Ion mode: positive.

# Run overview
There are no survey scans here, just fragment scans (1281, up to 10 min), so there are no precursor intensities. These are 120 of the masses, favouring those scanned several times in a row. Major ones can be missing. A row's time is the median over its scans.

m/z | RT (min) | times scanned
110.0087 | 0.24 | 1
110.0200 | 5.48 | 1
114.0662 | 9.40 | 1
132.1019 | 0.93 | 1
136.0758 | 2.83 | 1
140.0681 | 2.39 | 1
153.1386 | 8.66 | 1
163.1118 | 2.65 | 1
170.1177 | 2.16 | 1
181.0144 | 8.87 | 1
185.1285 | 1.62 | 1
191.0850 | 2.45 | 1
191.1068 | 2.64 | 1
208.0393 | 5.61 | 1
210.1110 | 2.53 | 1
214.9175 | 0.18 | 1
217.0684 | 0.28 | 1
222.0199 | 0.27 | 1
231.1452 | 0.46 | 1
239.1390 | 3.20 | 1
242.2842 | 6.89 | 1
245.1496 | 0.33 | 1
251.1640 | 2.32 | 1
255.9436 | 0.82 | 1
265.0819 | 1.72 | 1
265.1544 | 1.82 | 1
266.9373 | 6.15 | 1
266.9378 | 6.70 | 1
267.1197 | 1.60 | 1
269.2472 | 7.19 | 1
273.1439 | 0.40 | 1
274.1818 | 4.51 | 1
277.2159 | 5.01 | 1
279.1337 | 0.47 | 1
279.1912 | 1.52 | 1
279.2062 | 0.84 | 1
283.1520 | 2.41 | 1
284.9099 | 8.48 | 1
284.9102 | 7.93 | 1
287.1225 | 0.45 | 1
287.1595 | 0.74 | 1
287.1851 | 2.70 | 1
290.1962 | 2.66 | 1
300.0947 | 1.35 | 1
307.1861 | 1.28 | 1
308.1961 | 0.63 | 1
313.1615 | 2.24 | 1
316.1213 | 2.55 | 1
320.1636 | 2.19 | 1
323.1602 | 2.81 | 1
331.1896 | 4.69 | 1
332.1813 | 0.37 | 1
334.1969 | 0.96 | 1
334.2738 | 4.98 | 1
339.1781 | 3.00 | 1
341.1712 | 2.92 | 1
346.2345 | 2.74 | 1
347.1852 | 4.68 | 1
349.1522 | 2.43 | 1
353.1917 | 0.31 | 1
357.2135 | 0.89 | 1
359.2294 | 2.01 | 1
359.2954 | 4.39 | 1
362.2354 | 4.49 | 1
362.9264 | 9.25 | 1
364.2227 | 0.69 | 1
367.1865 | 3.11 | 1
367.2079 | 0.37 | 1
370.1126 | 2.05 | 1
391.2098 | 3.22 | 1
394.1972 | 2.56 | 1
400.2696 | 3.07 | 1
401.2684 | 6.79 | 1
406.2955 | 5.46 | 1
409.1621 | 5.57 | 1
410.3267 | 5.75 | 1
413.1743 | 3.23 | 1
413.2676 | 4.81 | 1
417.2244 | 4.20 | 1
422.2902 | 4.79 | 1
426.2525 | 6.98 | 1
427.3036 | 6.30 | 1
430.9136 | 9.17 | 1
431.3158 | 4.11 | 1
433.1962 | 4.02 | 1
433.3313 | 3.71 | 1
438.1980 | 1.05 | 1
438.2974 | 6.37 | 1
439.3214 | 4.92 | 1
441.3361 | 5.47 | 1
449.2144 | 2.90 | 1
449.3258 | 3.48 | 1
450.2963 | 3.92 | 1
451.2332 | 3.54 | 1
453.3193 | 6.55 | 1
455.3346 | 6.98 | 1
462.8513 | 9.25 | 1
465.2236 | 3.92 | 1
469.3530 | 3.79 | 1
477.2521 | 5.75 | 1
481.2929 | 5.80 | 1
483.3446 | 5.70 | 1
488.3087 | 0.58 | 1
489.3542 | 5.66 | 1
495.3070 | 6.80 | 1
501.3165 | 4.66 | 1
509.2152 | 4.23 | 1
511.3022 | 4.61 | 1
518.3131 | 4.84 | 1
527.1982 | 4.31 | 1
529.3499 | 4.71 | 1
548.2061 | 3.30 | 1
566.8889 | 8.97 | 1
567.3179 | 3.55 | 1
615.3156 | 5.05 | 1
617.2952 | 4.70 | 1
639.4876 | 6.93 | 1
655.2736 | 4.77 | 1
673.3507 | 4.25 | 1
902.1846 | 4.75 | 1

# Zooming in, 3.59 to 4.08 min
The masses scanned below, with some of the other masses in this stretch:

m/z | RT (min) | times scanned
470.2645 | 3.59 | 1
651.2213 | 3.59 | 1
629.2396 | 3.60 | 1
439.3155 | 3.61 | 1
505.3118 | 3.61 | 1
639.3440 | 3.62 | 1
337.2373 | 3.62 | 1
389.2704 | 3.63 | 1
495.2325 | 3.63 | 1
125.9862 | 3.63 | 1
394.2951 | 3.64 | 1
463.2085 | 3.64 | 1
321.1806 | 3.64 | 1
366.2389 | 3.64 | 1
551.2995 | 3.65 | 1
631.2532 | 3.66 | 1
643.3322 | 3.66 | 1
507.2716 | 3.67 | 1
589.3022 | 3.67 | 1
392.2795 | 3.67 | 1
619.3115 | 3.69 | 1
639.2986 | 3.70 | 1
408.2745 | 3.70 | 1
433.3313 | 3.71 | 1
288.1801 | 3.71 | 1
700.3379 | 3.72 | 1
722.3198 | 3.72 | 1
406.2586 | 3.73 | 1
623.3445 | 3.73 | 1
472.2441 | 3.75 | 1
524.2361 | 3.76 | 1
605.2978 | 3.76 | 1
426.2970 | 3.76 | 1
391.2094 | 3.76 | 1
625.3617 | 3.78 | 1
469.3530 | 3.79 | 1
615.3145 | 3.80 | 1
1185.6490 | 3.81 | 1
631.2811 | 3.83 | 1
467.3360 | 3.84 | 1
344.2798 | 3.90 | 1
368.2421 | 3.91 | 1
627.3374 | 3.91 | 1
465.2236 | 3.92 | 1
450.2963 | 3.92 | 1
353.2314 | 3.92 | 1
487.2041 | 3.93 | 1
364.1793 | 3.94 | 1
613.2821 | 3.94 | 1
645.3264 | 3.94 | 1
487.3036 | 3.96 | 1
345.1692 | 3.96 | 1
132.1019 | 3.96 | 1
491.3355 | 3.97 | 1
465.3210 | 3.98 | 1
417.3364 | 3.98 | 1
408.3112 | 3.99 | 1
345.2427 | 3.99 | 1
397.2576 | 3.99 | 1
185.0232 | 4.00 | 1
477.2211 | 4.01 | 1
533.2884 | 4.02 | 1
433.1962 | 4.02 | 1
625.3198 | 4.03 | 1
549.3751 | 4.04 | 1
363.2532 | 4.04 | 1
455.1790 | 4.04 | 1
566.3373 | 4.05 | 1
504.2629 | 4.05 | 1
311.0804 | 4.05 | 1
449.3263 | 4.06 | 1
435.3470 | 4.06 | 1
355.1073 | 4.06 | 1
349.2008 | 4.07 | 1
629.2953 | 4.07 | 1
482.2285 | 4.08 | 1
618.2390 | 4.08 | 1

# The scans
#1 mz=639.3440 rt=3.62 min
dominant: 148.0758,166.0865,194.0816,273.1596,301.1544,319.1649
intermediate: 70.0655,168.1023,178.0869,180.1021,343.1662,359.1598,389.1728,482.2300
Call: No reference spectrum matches. No formula scored well. Fragments with one fitting formula: 168.1023 C9H14NO2+, 70.0655 C4H8N+.

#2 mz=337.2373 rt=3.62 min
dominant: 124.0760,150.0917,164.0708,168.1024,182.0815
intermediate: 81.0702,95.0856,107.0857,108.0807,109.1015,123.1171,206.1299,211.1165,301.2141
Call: Ion formula probably C20H33O4+. Much of the strong signal is not assigned to this ion.

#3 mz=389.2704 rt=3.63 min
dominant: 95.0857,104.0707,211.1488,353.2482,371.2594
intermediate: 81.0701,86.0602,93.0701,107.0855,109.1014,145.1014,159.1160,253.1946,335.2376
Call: Ion formula probably C24H37O4+. Class: Steroids and steroid derivatives.
Peak formulas, by exact mass: 371.2594 = C24H35O3+ | 353.2482 = C24H33O2+ | 335.2376 = C24H31O+ | 253.1946 = C19H25+ | 211.1488 = C16H19+ | 159.1160 = C12H15+ | 145.1014 = C11H13+ | 109.1014 = C8H13+ | 107.0855 = C8H11+ | 95.0857 = C7H11+ | 93.0701 = C7H9+ | 81.0701 = C6H9+

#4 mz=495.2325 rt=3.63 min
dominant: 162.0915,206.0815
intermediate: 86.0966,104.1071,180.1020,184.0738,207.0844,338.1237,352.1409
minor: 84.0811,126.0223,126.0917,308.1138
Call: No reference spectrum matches. No formula scored well. Fragments with one fitting formula: 104.1071 C5H14NO+, 86.0966 C5H12N+.

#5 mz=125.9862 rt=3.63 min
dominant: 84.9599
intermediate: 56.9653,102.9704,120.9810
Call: Reads as calcium adduct ion (CaC3H4NO2+).

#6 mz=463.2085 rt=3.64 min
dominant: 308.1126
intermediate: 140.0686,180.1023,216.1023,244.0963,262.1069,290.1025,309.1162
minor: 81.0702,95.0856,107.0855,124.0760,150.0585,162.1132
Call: Ion formula probably C23H31N2O8+.
Peak formulas, by exact mass: 308.1126 = C15H18NO6+ | 290.1025 = C15H16NO5+ | 262.1069 = C14H16NO4+ | 244.0963 = C14H14NO3+ | 216.1023 = C13H14NO2+ | 180.1023 = C10H14NO2+ | 124.0760 = C7H10NO+

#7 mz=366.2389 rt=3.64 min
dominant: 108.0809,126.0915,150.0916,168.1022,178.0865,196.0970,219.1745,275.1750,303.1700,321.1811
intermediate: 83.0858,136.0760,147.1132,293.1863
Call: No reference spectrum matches. Candidate ion formulas, none certain: C19H32N3O4+ 0.79. The first would be C19H31N3O4 as [M+H]+. Under C19H32N3O4+: fragments: 321.1811 C17H25N2O4+, 303.1700 C17H23N2O3+, 293.1863 C16H25N2O3+, 275.1750 C16H23N2O2+, 219.1745 C15H23O+, 196.0970 C10H14NO3+, 178.0865 C10H12NO2+, 168.1022 C9H14NO2+, 150.0916 C9H12NO+, 147.1132 C6H15N2O2+, 136.0760 C8H10NO+, 126.0915 C7H12NO+, 108.0809 C7H10N+, 83.0858 C6H11+. Precursor loses C2H7N to 321.1811, C3H9NO2 to 275.1750.

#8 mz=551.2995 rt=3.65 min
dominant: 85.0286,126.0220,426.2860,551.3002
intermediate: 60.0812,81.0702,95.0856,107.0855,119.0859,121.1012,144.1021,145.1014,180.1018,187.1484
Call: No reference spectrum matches. Candidate ion formulas, none certain: C25H47N2O9S+ 0.13. Fragments with one fitting formula: 145.1014 C11H13+, 144.1021 C7H14NO2+, 121.1012 C9H13+, 119.0859 C9H11+, 107.0855 C8H11+, 95.0856 C7H11+, 85.0286 C4H5O2+, 81.0702 C6H9+, 60.0812 C3H10N+.

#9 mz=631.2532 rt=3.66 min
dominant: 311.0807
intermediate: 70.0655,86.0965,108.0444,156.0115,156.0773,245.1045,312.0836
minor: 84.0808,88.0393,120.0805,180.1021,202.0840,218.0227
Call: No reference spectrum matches. No formula scored well. Fragments with one fitting formula: 108.0444 C6H6NO+, 86.0965 C5H12N+, 70.0655 C4H8N+.

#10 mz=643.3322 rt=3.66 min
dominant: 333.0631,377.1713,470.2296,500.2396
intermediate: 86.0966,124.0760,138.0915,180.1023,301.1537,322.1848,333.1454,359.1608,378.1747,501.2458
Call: C33H47N4O9+; most likely C33H46N4O9 as [M+H]+. No structure assigned.
Peak formulas, by exact mass: 500.2396 = C26H34N3O7+ | 470.2296 = C25H32N3O6+ | 377.1713 = C19H25N2O6+ | 359.1608 = C19H23N2O5+ | 333.1454 = C17H21N2O5+ | 301.1537 = C17H21N2O3+ | 180.1023 = C10H14NO2+ | 138.0915 = C8H12NO+ | 124.0760 = C7H10NO+ | 86.0966 = C5H12N+

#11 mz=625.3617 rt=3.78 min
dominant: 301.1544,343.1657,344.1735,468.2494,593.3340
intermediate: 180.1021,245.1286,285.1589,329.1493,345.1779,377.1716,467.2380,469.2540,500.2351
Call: C34H49N4O7+; most likely C34H48N4O7 as [M+H]+. No structure assigned. Class: Tetrapyrroles and derivatives.
Peak formulas, by exact mass: 593.3340 = C33H45N4O6+ | 468.2494 = C26H34N3O5+ | 377.1716 = C19H25N2O6+ | 344.1735 = C19H24N2O4+• | 343.1657 = C19H23N2O4+ | 329.1493 = C18H21N2O4+ | 301.1544 = C17H21N2O3+ | 285.1589 = C17H21N2O2+ | 245.1286 = C14H17N2O2+ | 180.1021 = C10H14NO2+

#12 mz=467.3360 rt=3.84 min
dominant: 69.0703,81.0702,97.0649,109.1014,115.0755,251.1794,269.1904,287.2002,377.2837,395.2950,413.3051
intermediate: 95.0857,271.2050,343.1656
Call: C27H47O6+; most likely C27H46O6 as [M+H]+. No structure assigned. Class: Steroids and steroid derivatives.
Ranked candidates for C27H46O6 [M+H]+: 10% CC(C(O)CCC(C)(O)CO)C1C(O)CC2C3CC=C4CC(O)CCC4(C)C3C(O)CC21C (in silico) | 7% CC(C)(O)CCC(O)C(C)(O)C1CCC2=C3CC(O)C4CC(O)C(O)CC4(C)C3CCC21C | 83% other
Peak formulas, by exact mass: 413.3051 = C27H41O3+ | 395.2950 = C27H39O2+ | 377.2837 = C27H37O+ | 251.1794 = C19H23+ | 115.0755 = C6H11O2+ | 109.1014 = C8H13+ | 97.0649 = C6H9O+ | 95.0857 = C7H11+ | 81.0702 = C6H9+ | 69.0703 = C5H9+

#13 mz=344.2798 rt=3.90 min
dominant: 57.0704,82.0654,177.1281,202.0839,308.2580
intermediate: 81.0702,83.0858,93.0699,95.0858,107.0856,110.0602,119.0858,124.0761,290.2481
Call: Ion formula probably C19H38NO4+.
Peak formulas, by exact mass: 308.2580 = C19H34NO2+ | 290.2481 = C19H32NO+ | 177.1281 = C12H17O+ | 124.0761 = C7H10NO+ | 119.0858 = C9H11+ | 110.0602 = C6H8NO+ | 107.0856 = C8H11+ | 95.0858 = C7H11+ | 93.0699 = C7H9+ | 83.0858 = C6H11+ | 82.0654 = C5H8N+ | 81.0702 = C6H9+ | 57.0704 = C4H9+

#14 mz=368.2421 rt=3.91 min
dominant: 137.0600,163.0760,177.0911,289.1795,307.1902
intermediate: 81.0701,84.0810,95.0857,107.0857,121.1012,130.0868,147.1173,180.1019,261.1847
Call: Ion formula probably C20H34NO5+. This ion alone may not settle the call.
Peak formulas, by exact mass: 307.1902 = C18H27O4+ | 289.1795 = C18H25O3+ | 261.1847 = C17H25O2+ | 180.1019 = C10H14NO2+ | 177.0911 = C11H13O2+ | 163.0760 = C10H11O2+ | 147.1173 = C11H15+ | 137.0600 = C8H9O2+ | 130.0868 = C6H12NO2+ | 121.1012 = C9H13+ | 107.0857 = C8H11+ | 95.0857 = C7H11+ | 84.0810 = C5H10N+ | 81.0701 = C6H9+

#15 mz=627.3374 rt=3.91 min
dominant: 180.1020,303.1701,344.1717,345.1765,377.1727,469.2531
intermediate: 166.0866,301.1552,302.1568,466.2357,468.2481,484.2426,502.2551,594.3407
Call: C33H47N4O8+; most likely C33H46N4O8 as [M+H]+. No structure assigned. Class: Tetrapyrroles and derivatives.
Peak formulas, by exact mass: 502.2551 = C26H36N3O7+ | 484.2426 = C26H34N3O6+ | 469.2531 = C23H37N2O8+ | 468.2481 = C26H34N3O5+ | 377.1727 = C22H23N3O3+• | 345.1765 = C14H25N4O6+ | 344.1717 = C16H26NO7+ | 303.1701 = C17H23N2O3+ | 302.1568 = C9H24N3O8+ | 301.1552 = C17H21N2O3+ | 180.1020 = C10H14NO2+ | 166.0866 = C9H12NO2+

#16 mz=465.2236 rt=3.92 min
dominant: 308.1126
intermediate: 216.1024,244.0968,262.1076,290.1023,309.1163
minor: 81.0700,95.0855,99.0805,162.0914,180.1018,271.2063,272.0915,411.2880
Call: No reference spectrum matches. Candidate ion formulas, none certain: C23H33N2O8+ 0.56. Under C23H33N2O8+: assigned ions: 308.1126 C15H18NO6+, 290.1023 C15H16NO5+, 271.2063 C19H27O+, 262.1076 C14H16NO4+, 244.0968 C14H14NO3+, 216.1024 C13H14NO2+, 180.1018 C10H14NO2+, 99.0805 C6H11O+.

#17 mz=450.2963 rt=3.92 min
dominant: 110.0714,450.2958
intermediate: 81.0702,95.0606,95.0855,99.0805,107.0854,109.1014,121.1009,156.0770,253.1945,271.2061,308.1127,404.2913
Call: C24H40N3O5+; most likely C24H39N3O5 as [M+H]+. No structure assigned. Class: Carboxylic acids and derivatives. This scan alone may not settle the call.
Peak formulas, by exact mass: 450.2958 = C24H40N3O5+ (precursor) | 404.2913 = C23H38N3O3+ | 271.2061 = C19H27O+ | 253.1945 = C19H25+ | 156.0770 = C6H10N3O2+ | 121.1009 = C9H13+ | 110.0714 = C5H8N3+ | 109.1014 = C8H13+ | 107.0854 = C8H11+ | 99.0805 = C6H11O+ | 95.0855 = C7H11+ | 95.0606 = C5H7N2+ | 81.0702 = C6H9+

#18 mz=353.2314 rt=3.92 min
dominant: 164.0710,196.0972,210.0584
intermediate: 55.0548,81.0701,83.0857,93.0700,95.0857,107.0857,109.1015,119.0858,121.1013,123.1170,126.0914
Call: Ion formula probably C20H33O5+. This scan alone may not settle the call.

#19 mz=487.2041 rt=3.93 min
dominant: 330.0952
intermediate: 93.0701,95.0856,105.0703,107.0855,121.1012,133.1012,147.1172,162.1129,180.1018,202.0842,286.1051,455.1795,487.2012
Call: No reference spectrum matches. No formula scored well. Precursor loses CH4O to 455.1795. Fragments with one fitting formula: 162.1129 C7H16NO3+, 147.1172 C11H15+, 133.1012 C10H13+, 121.1012 C9H13+, 107.0855 C8H11+, 105.0703 C8H9+, 95.0856 C7H11+, 93.0701 C7H9+.

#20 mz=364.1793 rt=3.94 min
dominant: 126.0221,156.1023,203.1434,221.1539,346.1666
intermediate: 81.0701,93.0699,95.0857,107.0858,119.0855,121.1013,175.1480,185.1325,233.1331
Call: A weak lead: FA 14:2;O2 amide of taurine, C16H29NO6S, [M+H]+.
Peak formulas, by exact mass: 221.1539 = C14H21O2+ | 203.1434 = C14H19O+ | 185.1325 = C14H17+ | 175.1480 = C13H19+ | 156.1023 = C8H14NO2+ | 126.0221 = C2H8NO3S+ | 121.1013 = C9H13+ | 119.0855 = C9H11+ | 107.0858 = C8H11+ | 95.0857 = C7H11+ | 93.0699 = C7H9+ | 81.0701 = C6H9+

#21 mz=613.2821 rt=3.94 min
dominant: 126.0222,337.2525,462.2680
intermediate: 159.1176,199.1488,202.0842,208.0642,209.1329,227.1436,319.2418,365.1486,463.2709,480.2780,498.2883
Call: Ion formula C26H49N2O10S2+; adduct and structure open.

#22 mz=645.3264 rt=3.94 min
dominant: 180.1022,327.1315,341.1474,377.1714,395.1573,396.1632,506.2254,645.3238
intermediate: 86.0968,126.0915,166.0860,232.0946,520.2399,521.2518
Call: Ion formula probably C34H46N4NaO7+. This ion alone may not settle the call.
Peak formulas, by exact mass: 645.3238 = C34H46N4NaO7+ (precursor) | 506.2254 = C26H33N3NaO6+ | 341.1474 = C17H22N2NaO4+ | 327.1315 = C16H20N2NaO4+ | 232.0946 = C11H15NNaO3+ | 180.1022 = C10H14NO2+ | 166.0860 = C9H12NO2+ | 126.0915 = C7H12NO+ | 86.0968 = C5H12N+

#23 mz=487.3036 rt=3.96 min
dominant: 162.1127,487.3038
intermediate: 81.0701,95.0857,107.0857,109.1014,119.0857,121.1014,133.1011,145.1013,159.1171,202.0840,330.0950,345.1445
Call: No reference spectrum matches. No formula scored well. Fragments with one fitting formula: 162.1127 C7H16NO3+, 159.1171 C12H15+, 145.1013 C11H13+, 133.1011 C10H13+, 121.1014 C9H13+, 119.0857 C9H11+, 109.1014 C8H13+, 107.0857 C8H11+, 95.0857 C7H11+, 81.0701 C6H9+.

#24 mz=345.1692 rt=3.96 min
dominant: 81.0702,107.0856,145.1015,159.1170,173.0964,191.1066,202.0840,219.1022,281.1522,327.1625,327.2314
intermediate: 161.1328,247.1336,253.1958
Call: Ion formula C20H25O5+; adduct and structure open.
Peak formulas, by exact mass: 247.1336 = C15H19O3+ | 219.1022 = C13H15O3+ | 191.1066 = C12H15O2+ | 173.0964 = C12H13O+ | 161.1328 = C12H17+ | 159.1170 = C12H15+ | 145.1015 = C11H13+ | 107.0856 = C8H11+ | 81.0702 = C6H9+

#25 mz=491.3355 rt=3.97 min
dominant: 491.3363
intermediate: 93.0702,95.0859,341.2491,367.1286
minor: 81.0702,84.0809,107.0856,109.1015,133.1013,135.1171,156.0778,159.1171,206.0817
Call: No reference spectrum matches. No formula scored well. Fragments with one fitting formula: 159.1171 C12H15+, 135.1171 C10H15+, 133.1013 C10H13+, 109.1015 C8H13+, 107.0856 C8H11+, 95.0859 C7H11+, 93.0702 C7H9+, 84.0809 C5H10N+, 81.0702 C6H9+.

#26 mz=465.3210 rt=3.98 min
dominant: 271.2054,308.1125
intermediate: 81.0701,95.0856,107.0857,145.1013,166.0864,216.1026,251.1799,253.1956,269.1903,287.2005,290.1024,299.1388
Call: Ion formula probably C27H45O6+. Class: Steroids and steroid derivatives.
Peak formulas, by exact mass: 287.2005 = C19H27O2+ | 271.2054 = C19H27O+ | 253.1956 = C19H25+ | 251.1799 = C19H23+ | 145.1013 = C11H13+ | 107.0857 = C8H11+ | 95.0856 = C7H11+ | 81.0701 = C6H9+

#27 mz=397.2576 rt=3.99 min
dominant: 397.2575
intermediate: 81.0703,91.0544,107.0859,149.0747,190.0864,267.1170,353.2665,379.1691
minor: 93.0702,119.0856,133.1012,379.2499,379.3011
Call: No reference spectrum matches. No formula scored well. Fragments with one fitting formula: 133.1012 C10H13+, 119.0856 C9H11+, 107.0859 C8H11+, 93.0702 C7H9+, 91.0544 C7H7+, 81.0703 C6H9+.

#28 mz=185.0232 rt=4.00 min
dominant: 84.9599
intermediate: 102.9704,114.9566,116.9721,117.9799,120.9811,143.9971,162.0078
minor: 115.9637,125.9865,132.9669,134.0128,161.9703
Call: Reads as calcium adduct ion (CaC5H9N2O3+).

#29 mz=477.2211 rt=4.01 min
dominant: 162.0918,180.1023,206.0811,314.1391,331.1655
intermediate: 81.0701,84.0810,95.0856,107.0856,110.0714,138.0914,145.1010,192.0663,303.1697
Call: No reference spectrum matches. Candidate ion formulas, none certain: C22H34N2NaO8+ 0.23. Fragments with one fitting formula: 145.1010 C11H13+, 138.0914 C8H12NO+, 110.0714 C5H8N3+, 107.0856 C8H11+, 95.0856 C7H11+, 84.0810 C5H10N+, 81.0701 C6H9+.

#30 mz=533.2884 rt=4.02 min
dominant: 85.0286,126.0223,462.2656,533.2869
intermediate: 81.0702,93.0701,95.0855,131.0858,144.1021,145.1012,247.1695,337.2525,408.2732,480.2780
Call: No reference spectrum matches. Candidate ion formulas, none certain: C25H45N2O8S+ 0.15. Fragments with one fitting formula: 145.1012 C11H13+, 144.1021 C7H14NO2+, 131.0858 C10H11+, 95.0855 C7H11+, 93.0701 C7H9+, 85.0286 C4H5O2+, 81.0702 C6H9+.

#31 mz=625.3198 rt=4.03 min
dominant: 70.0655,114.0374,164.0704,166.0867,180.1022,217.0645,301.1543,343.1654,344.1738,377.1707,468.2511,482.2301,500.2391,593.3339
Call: Ion formula probably C31H46N4NaO8+. This ion alone may not settle the call.
Peak formulas, by exact mass: 377.1707 = C19H25N2O6+ | 344.1738 = C20H23N3NaO+ | 343.1654 = C19H23N2O4+ | 301.1543 = C17H21N2O3+ | 217.0645 = C16H9O+ | 180.1022 = C10H14NO2+ | 166.0867 = C9H12NO2+ | 164.0704 = C9H10NO2+ | 70.0655 = C4H8N+

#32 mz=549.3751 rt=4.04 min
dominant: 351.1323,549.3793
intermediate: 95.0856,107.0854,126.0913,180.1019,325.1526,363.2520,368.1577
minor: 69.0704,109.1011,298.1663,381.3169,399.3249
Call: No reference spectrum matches. No formula scored well. Fragments with one fitting formula: 126.0913 C7H12NO+, 109.1011 C8H13+, 107.0854 C8H11+, 95.0856 C7H11+, 69.0704 C5H9+.

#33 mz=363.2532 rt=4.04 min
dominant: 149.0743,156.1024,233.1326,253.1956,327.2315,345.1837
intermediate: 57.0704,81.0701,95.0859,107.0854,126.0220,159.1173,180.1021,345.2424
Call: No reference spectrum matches. No formula scored well. Precursor loses H2O to 345.2424, 2 H2O to 327.2315. Fragments with one fitting formula: 159.1173 C12H15+, 156.1024 C8H14NO2+, 107.0854 C8H11+, 95.0859 C7H11+, 81.0701 C6H9+, 57.0704 C4H9+.

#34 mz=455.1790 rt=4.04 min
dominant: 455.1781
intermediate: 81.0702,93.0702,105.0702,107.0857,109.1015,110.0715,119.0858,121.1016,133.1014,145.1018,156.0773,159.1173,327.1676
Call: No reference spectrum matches. Candidate ion formulas, none certain: C20H23N8O5+ 0.10. Fragments with one fitting formula: 159.1173 C12H15+, 145.1018 C11H13+, 133.1014 C10H13+, 121.1016 C9H13+, 119.0858 C9H11+, 110.0715 C5H8N3+, 109.1015 C8H13+, 107.0857 C8H11+, 105.0702 C8H9+, 93.0702 C7H9+, 81.0702 C6H9+.

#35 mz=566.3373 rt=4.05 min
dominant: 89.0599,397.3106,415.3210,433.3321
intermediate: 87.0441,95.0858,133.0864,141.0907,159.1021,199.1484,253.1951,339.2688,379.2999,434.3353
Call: Ion formula probably C27H52NO9S+.

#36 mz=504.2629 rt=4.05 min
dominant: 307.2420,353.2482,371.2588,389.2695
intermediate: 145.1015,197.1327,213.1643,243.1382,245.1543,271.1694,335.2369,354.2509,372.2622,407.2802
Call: C24H42NO8S+; most likely C24H38O8S as [M+NH4]+. No structure assigned.

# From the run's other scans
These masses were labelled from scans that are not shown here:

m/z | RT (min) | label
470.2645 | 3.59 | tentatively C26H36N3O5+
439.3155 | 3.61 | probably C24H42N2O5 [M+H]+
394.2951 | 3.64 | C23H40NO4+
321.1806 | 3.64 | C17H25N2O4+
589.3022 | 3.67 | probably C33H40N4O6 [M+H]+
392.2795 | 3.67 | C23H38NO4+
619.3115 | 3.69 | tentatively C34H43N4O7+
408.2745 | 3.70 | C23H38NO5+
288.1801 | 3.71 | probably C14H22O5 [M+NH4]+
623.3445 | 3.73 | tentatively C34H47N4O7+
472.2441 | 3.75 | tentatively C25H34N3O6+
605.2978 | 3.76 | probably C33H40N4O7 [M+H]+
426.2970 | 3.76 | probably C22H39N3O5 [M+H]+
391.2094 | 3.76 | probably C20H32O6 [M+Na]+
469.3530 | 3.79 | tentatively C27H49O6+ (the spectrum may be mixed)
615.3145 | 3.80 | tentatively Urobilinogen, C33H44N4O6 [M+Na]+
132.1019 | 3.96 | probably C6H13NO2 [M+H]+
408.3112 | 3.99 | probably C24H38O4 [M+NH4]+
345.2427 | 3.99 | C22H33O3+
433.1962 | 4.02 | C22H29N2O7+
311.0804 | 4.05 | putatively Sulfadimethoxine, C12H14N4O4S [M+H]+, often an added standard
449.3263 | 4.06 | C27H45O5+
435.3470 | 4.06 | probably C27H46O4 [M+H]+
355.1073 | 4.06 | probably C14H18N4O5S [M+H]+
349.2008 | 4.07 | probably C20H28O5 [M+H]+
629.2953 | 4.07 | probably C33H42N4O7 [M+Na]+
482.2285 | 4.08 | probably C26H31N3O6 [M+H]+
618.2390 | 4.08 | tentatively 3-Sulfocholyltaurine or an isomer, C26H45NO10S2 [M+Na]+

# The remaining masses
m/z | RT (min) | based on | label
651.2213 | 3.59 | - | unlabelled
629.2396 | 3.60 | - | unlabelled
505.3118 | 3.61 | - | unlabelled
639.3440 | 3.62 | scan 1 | unlabelled
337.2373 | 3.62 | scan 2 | tentatively C20H33O4+ (the spectrum may be mixed)
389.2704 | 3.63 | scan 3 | tentatively C24H37O4+
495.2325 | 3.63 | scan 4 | unlabelled
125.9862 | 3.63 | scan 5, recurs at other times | probably a calcium adduct ion (perhaps background, or a peak's tail)
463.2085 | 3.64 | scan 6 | tentatively C23H31N2O8+
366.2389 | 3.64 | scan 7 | unlabelled
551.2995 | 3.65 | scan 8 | unlabelled
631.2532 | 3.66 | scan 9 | unlabelled
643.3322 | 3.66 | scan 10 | probably C33H46N4O9 [M+H]+
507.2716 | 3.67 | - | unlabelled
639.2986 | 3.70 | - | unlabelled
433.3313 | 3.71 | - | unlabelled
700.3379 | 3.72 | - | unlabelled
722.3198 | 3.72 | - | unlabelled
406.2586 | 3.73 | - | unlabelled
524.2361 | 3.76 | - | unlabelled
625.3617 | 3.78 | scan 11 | probably C34H48N4O7 [M+H]+
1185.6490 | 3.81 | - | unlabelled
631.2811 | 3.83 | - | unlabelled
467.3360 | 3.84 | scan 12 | probably C27H46O6 [M+H]+
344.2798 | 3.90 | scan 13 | tentatively C19H38NO4+
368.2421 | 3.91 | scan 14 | tentatively C20H34NO5+
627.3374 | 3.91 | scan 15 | probably C33H46N4O8 [M+H]+
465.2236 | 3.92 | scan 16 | unlabelled
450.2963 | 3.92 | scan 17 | probably C24H39N3O5 [M+H]+
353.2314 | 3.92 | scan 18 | tentatively C20H33O5+
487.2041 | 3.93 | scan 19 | unlabelled
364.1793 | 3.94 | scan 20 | tentatively FA 14:2;O2 amide of taurine, C16H29NO6S [M+H]+
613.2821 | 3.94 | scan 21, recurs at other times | probably C26H49N2O10S2+ (perhaps background, or a peak's tail)
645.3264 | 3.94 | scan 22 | tentatively C34H46N4NaO7+
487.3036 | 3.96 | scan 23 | unlabelled
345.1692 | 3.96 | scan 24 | C20H25O5+
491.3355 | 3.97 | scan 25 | unlabelled
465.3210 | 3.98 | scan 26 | tentatively C27H45O6+
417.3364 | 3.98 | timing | probably [M+H-H2O]+ of the molecule that gives 435.3470 (C27H46O4)
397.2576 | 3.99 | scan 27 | unlabelled
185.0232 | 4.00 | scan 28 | probably a calcium adduct ion
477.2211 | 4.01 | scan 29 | unlabelled
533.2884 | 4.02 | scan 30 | unlabelled
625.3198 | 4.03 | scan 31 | tentatively C31H46N4NaO8+
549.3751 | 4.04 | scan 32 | unlabelled
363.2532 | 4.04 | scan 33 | unlabelled
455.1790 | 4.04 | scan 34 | unlabelled
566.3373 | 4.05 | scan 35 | tentatively C27H52NO9S+
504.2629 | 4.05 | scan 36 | probably C24H38O8S [M+NH4]+

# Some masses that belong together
- At 4.06 min, 2 masses probably come from one molecule, C27H46O4: 435.3470 [M+H]+ and 417.3364 [M+H-H2O]+.